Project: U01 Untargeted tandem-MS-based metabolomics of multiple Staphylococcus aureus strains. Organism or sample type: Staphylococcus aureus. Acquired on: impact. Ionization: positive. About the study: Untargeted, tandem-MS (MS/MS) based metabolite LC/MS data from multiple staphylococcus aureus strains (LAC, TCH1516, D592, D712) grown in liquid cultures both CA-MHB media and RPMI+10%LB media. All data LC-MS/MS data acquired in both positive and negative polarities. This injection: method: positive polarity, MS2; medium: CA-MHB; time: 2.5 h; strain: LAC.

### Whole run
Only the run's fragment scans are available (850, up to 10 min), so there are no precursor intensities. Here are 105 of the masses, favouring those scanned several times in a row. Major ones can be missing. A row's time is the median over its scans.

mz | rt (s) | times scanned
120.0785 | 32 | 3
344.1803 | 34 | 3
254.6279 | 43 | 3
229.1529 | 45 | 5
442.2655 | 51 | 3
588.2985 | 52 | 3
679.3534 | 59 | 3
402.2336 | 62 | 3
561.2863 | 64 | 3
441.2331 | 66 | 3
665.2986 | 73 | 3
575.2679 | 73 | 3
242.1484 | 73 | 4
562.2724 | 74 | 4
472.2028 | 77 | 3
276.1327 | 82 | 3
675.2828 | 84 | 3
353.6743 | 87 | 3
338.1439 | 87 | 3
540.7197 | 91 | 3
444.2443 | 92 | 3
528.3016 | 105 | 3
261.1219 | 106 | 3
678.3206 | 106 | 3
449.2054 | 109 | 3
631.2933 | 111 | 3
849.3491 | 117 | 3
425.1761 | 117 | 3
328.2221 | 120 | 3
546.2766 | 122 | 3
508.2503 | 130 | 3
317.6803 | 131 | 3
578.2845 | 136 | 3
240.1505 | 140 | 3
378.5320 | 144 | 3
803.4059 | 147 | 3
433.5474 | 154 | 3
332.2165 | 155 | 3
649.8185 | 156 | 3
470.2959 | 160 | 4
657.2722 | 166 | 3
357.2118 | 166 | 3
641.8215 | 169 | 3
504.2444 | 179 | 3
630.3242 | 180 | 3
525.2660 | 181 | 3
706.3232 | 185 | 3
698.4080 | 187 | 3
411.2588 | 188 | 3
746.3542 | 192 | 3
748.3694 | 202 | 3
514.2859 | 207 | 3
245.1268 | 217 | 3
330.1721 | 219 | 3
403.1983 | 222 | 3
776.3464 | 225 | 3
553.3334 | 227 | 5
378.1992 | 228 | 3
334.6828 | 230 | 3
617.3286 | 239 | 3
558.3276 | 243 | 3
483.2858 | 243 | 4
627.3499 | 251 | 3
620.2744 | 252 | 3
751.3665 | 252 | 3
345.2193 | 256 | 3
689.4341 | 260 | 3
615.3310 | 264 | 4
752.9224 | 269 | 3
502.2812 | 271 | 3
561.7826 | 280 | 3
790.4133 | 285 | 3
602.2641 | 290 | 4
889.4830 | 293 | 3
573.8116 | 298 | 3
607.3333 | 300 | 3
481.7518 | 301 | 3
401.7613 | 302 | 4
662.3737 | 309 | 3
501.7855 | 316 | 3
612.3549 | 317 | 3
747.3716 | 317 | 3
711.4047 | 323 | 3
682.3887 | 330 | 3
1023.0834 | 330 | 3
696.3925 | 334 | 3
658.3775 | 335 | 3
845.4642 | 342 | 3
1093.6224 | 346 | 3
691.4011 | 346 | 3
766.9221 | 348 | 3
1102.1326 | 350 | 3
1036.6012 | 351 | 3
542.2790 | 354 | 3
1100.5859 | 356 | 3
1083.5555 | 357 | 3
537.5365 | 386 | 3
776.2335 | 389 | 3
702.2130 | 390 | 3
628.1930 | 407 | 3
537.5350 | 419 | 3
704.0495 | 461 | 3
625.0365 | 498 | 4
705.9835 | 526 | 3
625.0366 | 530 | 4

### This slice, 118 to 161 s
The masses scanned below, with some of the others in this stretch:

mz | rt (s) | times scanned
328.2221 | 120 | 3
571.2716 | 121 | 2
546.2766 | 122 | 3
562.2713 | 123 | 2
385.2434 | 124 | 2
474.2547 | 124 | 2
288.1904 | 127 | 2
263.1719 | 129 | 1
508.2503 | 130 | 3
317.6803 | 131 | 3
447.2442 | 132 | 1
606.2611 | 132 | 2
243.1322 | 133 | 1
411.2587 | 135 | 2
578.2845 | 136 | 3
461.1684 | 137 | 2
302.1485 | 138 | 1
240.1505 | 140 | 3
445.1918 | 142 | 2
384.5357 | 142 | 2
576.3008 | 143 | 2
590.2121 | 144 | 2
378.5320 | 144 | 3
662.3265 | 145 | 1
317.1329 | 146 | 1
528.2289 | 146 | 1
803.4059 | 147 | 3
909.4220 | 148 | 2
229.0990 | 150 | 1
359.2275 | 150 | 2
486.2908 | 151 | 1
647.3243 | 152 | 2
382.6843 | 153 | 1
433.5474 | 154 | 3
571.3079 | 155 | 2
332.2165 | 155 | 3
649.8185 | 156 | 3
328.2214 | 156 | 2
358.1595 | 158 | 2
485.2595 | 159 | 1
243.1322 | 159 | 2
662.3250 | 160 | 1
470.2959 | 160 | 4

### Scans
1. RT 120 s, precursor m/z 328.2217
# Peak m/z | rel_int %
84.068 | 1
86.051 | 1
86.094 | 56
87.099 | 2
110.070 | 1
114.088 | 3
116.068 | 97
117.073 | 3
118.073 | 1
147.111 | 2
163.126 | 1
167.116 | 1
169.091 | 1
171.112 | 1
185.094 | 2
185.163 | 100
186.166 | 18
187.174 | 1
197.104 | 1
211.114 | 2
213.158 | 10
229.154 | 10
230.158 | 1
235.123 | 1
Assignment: The ion is C16H30N3O4+. A better scan would help confirm this. Some main peaks are unassigned, so the spectrum may be mixed.

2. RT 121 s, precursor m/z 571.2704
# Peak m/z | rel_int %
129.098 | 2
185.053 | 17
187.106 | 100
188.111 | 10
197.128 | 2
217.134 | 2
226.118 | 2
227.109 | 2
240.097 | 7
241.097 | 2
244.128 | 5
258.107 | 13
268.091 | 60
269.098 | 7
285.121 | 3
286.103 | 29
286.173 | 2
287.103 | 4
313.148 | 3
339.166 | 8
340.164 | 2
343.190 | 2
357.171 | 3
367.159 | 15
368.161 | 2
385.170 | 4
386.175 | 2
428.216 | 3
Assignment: Ion C24H39N6O10+, likely [M+H]+ of C24H38N6O10; structure open. Confidence 0.81.
Annotated peaks:
m/z 187.106 C8H15N2O3+
m/z 240.097 C10H14N3O4+
m/z 244.128 C10H18N3O4+
m/z 258.107 C10H16N3O5+
m/z 268.091 C11H14N3O5+
m/z 286.103 C11H16N3O6+
m/z 385.170 C16H25N4O7+

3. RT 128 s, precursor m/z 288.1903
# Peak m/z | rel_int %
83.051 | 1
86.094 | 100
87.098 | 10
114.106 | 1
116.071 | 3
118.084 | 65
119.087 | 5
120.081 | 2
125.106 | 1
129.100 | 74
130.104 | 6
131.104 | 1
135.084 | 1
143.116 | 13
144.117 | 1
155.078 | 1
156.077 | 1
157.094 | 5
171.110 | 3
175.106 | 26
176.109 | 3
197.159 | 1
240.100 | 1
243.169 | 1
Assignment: Ion formula probably C13H26N3O4+. A better scan would help confirm this. Some main peaks are unassigned, so the spectrum may be mixed.

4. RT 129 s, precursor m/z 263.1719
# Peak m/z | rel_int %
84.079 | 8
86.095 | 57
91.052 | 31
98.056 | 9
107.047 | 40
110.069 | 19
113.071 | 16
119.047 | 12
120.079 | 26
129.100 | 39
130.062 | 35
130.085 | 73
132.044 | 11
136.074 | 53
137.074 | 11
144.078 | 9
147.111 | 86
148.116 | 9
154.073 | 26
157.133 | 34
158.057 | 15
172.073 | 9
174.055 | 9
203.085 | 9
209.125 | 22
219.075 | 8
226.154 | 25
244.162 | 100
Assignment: Low-mass fragments fit 113.071 C5H9N2O+, 86.095 C5H12N+. Possible markers: 86.095 (leucine or isoleucine immonium).

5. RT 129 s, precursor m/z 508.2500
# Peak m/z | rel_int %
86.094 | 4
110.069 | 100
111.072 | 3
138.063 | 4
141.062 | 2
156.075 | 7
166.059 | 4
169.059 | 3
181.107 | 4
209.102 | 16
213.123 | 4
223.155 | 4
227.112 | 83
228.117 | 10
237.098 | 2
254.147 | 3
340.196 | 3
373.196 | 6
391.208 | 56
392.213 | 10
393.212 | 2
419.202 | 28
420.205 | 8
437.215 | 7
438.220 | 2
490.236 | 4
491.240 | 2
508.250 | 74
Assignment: Ion C22H34N7O7+, likely [M+H]+ of C22H33N7O7; structure open. Confidence 0.91. Class: Polypeptides.
Annotated peaks:
m/z 391.208 C18H27N6O4+
m/z 419.202 C19H27N6O5+
m/z 490.236 C22H32N7O6+
m/z 508.250 C22H34N7O7+ (precursor)
Candidates for C22H33N7O7 [M+H]+, with the chance of each:
CCC(C)C(NC(=O)CNC(=O)C1CCC(=O)N1)C(=O)NC(Cc1cnc[nH]1)C(=O)NC(C)C(=O)O (in silico), p=21%
other, p=79%

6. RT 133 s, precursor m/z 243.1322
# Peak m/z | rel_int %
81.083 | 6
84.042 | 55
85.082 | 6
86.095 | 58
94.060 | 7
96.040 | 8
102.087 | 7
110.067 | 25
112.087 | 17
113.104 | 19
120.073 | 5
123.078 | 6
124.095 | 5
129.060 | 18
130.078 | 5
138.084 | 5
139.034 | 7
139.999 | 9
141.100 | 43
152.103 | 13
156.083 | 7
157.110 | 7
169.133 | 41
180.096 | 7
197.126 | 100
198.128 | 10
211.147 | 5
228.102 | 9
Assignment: Ion C11H19N2O4+, likely [M+H]+ of C11H18N2O4; structure open. Confidence 0.83. Class: Carboxylic acids and derivatives.
Annotated peaks:
m/z 141.100 C7H13N2O+
m/z 169.133 C9H17N2O+
m/z 197.126 C10H17N2O2+
Candidates for C11H18N2O4 [M+H]+, with the chance of each:
Pyroglutamylleucine, CC(C)CC(NC(=O)C1CCC(=O)N1)C(=O)O, p=14%
other, p=86%

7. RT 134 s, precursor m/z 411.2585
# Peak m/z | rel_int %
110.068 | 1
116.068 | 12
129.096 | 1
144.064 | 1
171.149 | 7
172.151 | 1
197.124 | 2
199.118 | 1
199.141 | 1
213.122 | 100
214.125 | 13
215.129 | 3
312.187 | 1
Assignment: Likely CC(C)C(N)C(=O)NC(C(=O)N1CCCC1C(=O)N1CCCC1C(=O)O)C(C)C or a close isomer (C20H34N4O5, [M+H]+). Confidence 0.78. Class: Polypeptides.
Annotated peaks:
m/z 171.149 C9H19N2O+
m/z 213.122 C10H17N2O3+

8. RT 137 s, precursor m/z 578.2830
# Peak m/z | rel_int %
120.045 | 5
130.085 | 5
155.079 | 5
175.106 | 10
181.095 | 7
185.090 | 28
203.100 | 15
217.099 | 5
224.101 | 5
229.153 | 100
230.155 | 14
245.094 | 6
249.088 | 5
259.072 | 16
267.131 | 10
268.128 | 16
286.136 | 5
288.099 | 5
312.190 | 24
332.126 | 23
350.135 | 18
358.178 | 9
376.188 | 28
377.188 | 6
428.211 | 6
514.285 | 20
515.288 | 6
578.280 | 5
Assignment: Ion C24H44N5O9S+, likely [M+H]+ of C24H43N5O9S; structure open. Confidence 0.87.
Annotated peaks:
m/z 130.085 C6H12NO2+
m/z 175.106 C7H15N2O3+
m/z 224.101 C10H14N3O3+
m/z 229.153 C11H21N2O3+
m/z 268.128 C12H18N3O4+
m/z 312.190 C15H26N3O4+
m/z 332.126 C13H22N3O5S+
m/z 376.188 C16H30N3O5S+
m/z 578.280 C24H44N5O9S+ (precursor)

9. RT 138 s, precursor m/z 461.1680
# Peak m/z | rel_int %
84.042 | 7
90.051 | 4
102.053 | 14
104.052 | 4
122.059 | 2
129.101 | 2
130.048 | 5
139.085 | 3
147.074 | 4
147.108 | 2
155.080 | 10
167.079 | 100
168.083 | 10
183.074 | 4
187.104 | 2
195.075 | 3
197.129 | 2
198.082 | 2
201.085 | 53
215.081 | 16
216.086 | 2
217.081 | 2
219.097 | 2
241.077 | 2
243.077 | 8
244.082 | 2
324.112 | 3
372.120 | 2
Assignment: Ion formula probably C18H29N4O8S+. Confidence 0.85.
Annotated peaks:
m/z 104.052 C4H10NS+
m/z 155.080 C7H11N2O2+
m/z 201.085 C8H13N2O4+

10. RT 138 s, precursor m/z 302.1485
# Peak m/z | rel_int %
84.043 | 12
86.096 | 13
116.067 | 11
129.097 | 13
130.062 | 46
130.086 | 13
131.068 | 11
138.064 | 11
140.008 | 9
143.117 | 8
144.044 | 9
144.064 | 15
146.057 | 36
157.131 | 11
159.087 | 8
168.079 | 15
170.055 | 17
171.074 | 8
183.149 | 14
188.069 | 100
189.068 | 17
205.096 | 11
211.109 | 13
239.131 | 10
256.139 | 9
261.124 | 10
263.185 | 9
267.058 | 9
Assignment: Ion C16H20N3O3+, likely [M+H]+ of C16H19N3O3; structure open. A better scan would help confirm this. Confidence 0.71.
Annotated peaks:
m/z 84.043 C4H6NO+
m/z 86.096 C5H12N+
m/z 130.086 C6H12NO2+
m/z 138.064 C6H8N3O+
m/z 140.008 C4H2N3O3+
m/z 143.117 C7H15N2O+
m/z 144.044 C9H6NO+
m/z 144.064 C6H10NO3+
m/z 168.079 C12H10N+
m/z 170.055 C6H8N3O3+
m/z 171.074 C7H11N2O3+
m/z 188.069 C11H10NO2+
m/z 189.068 C15H9+
m/z 205.096 C11H13N2O2+

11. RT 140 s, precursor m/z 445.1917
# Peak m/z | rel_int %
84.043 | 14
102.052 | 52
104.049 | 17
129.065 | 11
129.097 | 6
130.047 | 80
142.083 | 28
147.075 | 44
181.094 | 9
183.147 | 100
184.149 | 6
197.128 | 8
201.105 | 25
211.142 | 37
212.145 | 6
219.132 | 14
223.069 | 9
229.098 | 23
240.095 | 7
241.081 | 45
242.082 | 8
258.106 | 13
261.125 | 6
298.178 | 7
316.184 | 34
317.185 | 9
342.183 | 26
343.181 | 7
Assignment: Low-mass fragments fit 147.075 C5H11N2O3+.

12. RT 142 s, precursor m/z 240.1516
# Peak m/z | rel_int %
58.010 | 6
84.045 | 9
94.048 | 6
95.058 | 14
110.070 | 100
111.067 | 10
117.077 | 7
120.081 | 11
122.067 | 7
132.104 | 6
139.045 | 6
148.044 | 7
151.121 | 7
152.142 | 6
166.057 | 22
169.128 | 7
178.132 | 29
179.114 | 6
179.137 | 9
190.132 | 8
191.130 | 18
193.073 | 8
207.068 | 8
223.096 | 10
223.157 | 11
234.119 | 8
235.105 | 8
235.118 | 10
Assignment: Low-mass fragments fit 120.081 C8H10N+.

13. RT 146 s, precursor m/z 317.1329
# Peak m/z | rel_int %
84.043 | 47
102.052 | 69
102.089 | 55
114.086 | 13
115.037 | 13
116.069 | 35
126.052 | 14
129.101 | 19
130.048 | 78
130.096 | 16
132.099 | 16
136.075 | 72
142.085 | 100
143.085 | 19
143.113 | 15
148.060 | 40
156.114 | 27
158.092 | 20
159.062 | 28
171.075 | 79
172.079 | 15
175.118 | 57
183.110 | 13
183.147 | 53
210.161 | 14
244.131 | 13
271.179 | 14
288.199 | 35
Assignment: Ion C13H21N2O7+, likely [M+H]+ of C13H20N2O7; structure open. Confidence 0.83. Class: Carboxylic acids and derivatives.
Annotated peaks:
m/z 84.043 C4H6NO+
m/z 115.037 C5H7O3+
m/z 116.069 C5H10NO2+
m/z 129.101 C6H13N2O+
m/z 130.048 C5H8NO3+
m/z 136.075 C8H10NO+
m/z 142.085 C7H12NO2+
m/z 143.085 C11H11+
m/z 148.060 C5H10NO4+
m/z 171.075 C7H11N2O3+
m/z 183.147 C10H19N2O+

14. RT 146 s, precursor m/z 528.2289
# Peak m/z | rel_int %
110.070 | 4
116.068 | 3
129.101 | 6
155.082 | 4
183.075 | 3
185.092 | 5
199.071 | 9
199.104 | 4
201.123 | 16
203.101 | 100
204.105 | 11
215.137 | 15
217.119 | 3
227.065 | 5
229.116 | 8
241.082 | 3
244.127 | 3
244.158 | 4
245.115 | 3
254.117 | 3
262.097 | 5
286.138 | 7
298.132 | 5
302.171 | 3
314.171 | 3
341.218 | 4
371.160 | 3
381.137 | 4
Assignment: Ion formula probably C22H34N5O10+. Confidence 0.73.
Annotated peaks:
m/z 110.070 C5H8N3+
m/z 129.101 C6H13N2O+
m/z 155.082 C7H11N2O2+
m/z 185.092 C8H13N2O3+
m/z 199.071 C8H11N2O4+
m/z 199.104 C4H15N4O5+
m/z 201.123 C9H17N2O3+
m/z 203.101 C8H15N2O4+
m/z 215.137 C10H19N2O3+
m/z 227.065 C9H11N2O5+
m/z 286.138 C12H20N3O5+
m/z 298.132 C8H20N5O7+
m/z 381.137 C16H21N4O7+

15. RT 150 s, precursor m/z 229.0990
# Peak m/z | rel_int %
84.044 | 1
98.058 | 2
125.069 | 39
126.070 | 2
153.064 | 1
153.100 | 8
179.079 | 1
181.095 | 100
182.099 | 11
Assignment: [M+H]+ of C10H16N2O2S; a weak lead is cyclo(methionylpropyl), CSCCC1NC(=O)C2CCCN2C1=O or something close to it. Confidence 0.60.
Annotated peaks:
m/z 181.095 C9H13N2O2+

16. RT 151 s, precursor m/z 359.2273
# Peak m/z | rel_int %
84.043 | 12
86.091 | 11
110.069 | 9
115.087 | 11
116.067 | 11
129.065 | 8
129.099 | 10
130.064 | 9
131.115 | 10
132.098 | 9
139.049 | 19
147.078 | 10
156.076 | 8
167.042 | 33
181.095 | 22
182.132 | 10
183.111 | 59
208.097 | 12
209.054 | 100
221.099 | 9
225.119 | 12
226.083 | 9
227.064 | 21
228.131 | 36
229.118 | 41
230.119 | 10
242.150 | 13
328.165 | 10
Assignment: Ion C16H31N4O5+, likely [M+H]+ of C16H30N4O5; structure open. Confidence 0.92.
Annotated peaks:
m/z 84.043 C4H6NO+
m/z 115.087 C5H11N2O+
m/z 129.065 C5H9N2O2+
m/z 130.064 C9H8N+
m/z 139.049 C6H7N2O2+
m/z 156.076 C6H10N3O2+
m/z 181.095 C9H13N2O2+
m/z 183.111 C9H15N2O2+
m/z 225.119 C6H17N4O5+
m/z 228.131 C10H18N3O3+
m/z 229.118 C10H17N2O4+
m/z 242.150 C11H20N3O3+
Candidates for C16H30N4O5 [M+H]+, with the chance of each:
Ile-Gln-Val, CCC(C)C(N)C(=O)NC(CCC(N)=O)C(=O)NC(C(=O)O)C(C)C, p=7%
Leu-Gln-Val, CC(C)CC(N)C(=O)NC(CCC(N)=O)C(=O)NC(C(=O)O)C(C)C, p=4%
other, p=89%

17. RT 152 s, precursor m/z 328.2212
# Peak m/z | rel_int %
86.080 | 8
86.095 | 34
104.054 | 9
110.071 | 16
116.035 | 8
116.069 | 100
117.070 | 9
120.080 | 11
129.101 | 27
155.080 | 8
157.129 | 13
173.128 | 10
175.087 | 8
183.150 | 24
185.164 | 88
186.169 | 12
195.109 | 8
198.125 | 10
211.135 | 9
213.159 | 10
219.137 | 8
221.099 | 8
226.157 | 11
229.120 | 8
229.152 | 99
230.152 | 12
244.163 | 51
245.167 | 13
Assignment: Ion C16H30N3O4+, likely [M+H]+ of C16H29N3O4; structure open. Confidence 0.95.
Annotated peaks:
m/z 86.095 C5H12N+
m/z 110.071 C5H8N3+
m/z 120.080 C8H10N+
m/z 129.101 C6H13N2O+
m/z 155.080 C7H11N2O2+
m/z 173.128 C8H17N2O2+
m/z 175.087 C10H11N2O+
m/z 183.150 C10H19N2O+
m/z 185.164 C10H21N2O+
m/z 198.125 C14H16N+
m/z 213.159 C11H21N2O2+
m/z 219.137 C14H19O2+
m/z 229.152 C11H21N2O3+
m/z 230.152 C15H20NO+
m/z 244.163 C11H22N3O3+
Candidates for C16H29N3O4 [M+H]+, with the chance of each:
Val-Leu-Pro, CC(C)CC(NC(=O)C(N)C(C)C)C(=O)N1CCCC1C(=O)O, p=6%
Diprotin B, CC(C)CC(NC(=O)C1CCCN1C(=O)C(N)C(C)C)C(=O)O, p=4%
Val-Ile-Pro, CCC(C)C(NC(=O)C(N)C(C)C)C(=O)N1CCCC1C(=O)O, p=4%
other, p=86%

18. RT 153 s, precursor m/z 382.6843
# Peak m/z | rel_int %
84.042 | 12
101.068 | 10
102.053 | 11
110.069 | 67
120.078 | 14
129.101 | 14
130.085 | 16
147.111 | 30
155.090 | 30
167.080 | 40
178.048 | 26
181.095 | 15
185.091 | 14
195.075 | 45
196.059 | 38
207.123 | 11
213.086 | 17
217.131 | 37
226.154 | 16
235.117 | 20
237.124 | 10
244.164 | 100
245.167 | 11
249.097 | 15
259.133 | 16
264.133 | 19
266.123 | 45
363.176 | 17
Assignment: Low-mass fragments fit 147.111 C6H15N2O2+.

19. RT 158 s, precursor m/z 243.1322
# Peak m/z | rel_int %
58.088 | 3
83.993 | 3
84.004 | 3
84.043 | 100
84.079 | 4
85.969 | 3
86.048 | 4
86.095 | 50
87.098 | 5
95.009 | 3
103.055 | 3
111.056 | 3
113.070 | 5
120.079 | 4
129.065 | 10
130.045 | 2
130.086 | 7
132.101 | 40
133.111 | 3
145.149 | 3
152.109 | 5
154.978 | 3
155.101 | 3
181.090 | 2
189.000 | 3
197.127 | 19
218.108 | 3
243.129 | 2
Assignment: Ion C11H19N2O4+, likely [M+H]+ of C11H18N2O4; structure open. Confidence 0.82.
Annotated peaks:
m/z 84.043 C4H6NO+
m/z 86.095 C5H12N+
m/z 113.070 C5H9N2O+
m/z 120.079 C8H10N+
m/z 129.065 C5H9N2O2+
m/z 130.086 C6H12NO2+
m/z 132.101 C6H14NO2+
m/z 197.127 C10H17N2O2+
Candidates for C11H18N2O4 [M+H]+, with the chance of each:
Pyroglutamylleucine, CC(C)CC(NC(=O)C1CCC(=O)N1)C(=O)O, p=26%
other, p=74%

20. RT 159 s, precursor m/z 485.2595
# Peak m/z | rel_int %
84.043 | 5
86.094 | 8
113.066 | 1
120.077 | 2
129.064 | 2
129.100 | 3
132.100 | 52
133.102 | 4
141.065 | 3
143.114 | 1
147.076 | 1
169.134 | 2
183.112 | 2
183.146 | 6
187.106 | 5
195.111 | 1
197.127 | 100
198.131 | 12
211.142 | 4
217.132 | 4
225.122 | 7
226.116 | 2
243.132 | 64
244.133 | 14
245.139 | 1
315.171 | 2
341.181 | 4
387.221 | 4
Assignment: Appears at about the same time as scan 19, and the two masses fit one molecule, C11H18N2O4, as [M+H]+ there and [2M+H]+ here. That would make the ion C22H37N4O8+.
Annotated peaks:
m/z 187.106 C8H15N2O3+
m/z 197.127 C10H17N2O2+
m/z 225.122 C11H17N2O3+
m/z 243.132 C11H19N2O4+
m/z 387.221 C17H31N4O6+

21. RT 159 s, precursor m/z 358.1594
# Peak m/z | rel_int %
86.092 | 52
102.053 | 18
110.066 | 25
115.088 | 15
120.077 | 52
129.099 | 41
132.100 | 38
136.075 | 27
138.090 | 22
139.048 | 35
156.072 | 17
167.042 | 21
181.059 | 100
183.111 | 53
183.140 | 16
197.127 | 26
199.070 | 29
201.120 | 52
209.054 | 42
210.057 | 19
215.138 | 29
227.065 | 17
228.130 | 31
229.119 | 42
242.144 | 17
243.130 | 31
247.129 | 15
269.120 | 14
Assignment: Ion formula probably C15H24N3O7+. A better scan would help confirm this. Confidence 0.75.
Annotated peaks:
m/z 102.053 C4H8NO2+
m/z 120.077 C3H10N3O2+
m/z 136.075 C8H10NO+
m/z 138.090 C8H12NO+
m/z 181.059 C8H9N2O3+
m/z 183.111 C9H15N2O2+
m/z 197.127 C10H17N2O2+
m/z 199.070 C8H11N2O4+
m/z 209.054 C9H9N2O4+
m/z 215.138 C10H19N2O3+
m/z 227.065 C9H11N2O5+
m/z 229.119 C10H17N2O4+
m/z 247.129 C10H19N2O5+

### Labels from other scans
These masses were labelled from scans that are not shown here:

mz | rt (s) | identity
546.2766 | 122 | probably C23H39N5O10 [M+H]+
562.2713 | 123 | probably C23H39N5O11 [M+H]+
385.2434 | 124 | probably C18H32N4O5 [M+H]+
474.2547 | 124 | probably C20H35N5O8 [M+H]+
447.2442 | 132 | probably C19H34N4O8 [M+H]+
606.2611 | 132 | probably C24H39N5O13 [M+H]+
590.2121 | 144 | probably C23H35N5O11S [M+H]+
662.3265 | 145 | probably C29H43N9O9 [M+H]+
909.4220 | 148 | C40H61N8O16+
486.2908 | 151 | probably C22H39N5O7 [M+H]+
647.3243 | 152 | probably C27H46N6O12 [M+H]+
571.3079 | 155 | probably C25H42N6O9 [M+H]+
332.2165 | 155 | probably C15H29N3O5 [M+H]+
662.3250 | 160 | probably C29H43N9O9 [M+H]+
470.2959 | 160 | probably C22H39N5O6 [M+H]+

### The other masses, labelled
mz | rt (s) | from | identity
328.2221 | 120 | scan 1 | probably C16H30N3O4+ (the spectrum may be mixed)
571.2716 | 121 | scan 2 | probably C24H38N6O10 [M+H]+
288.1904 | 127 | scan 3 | tentatively C13H26N3O4+ (the spectrum may be mixed)
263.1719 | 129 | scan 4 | not assigned
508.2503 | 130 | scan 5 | probably C22H33N7O7 [M+H]+
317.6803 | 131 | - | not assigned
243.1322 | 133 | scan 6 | probably C11H18N2O4 [M+H]+
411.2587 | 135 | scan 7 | likely CC(C)C(N)C(=O)NC(C(=O)N1CCCC1C(=O)N1CCCC1C(=O)O)C(C)C or an isomer, C20H34N4O5 [M+H]+
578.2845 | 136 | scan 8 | probably C24H43N5O9S [M+H]+
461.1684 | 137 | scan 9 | tentatively C18H29N4O8S+
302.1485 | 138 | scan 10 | probably C16H19N3O3 [M+H]+
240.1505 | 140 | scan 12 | not assigned
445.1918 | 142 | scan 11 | not assigned
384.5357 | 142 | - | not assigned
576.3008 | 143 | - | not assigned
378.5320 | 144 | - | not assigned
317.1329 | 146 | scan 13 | probably C13H20N2O7 [M+H]+
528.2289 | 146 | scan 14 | tentatively C22H34N5O10+
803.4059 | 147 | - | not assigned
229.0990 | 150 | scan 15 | tentatively cyclo(methionylpropyl) or an isomer, C10H16N2O2S [M+H]+
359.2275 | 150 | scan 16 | probably C16H30N4O5 [M+H]+
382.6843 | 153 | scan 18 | not assigned
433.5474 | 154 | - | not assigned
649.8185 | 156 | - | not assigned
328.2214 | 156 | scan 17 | probably C16H29N3O4 [M+H]+
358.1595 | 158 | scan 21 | tentatively C15H24N3O7+
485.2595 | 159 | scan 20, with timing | probably [2M+H]+ of the molecule that gives 243.1322 (C11H18N2O4)
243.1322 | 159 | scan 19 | probably C11H18N2O4 [M+H]+

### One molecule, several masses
- At 159 s, 2 masses probably come from one molecule, C11H18N2O4: 243.1322 [M+H]+ and 485.2595 [2M+H]+.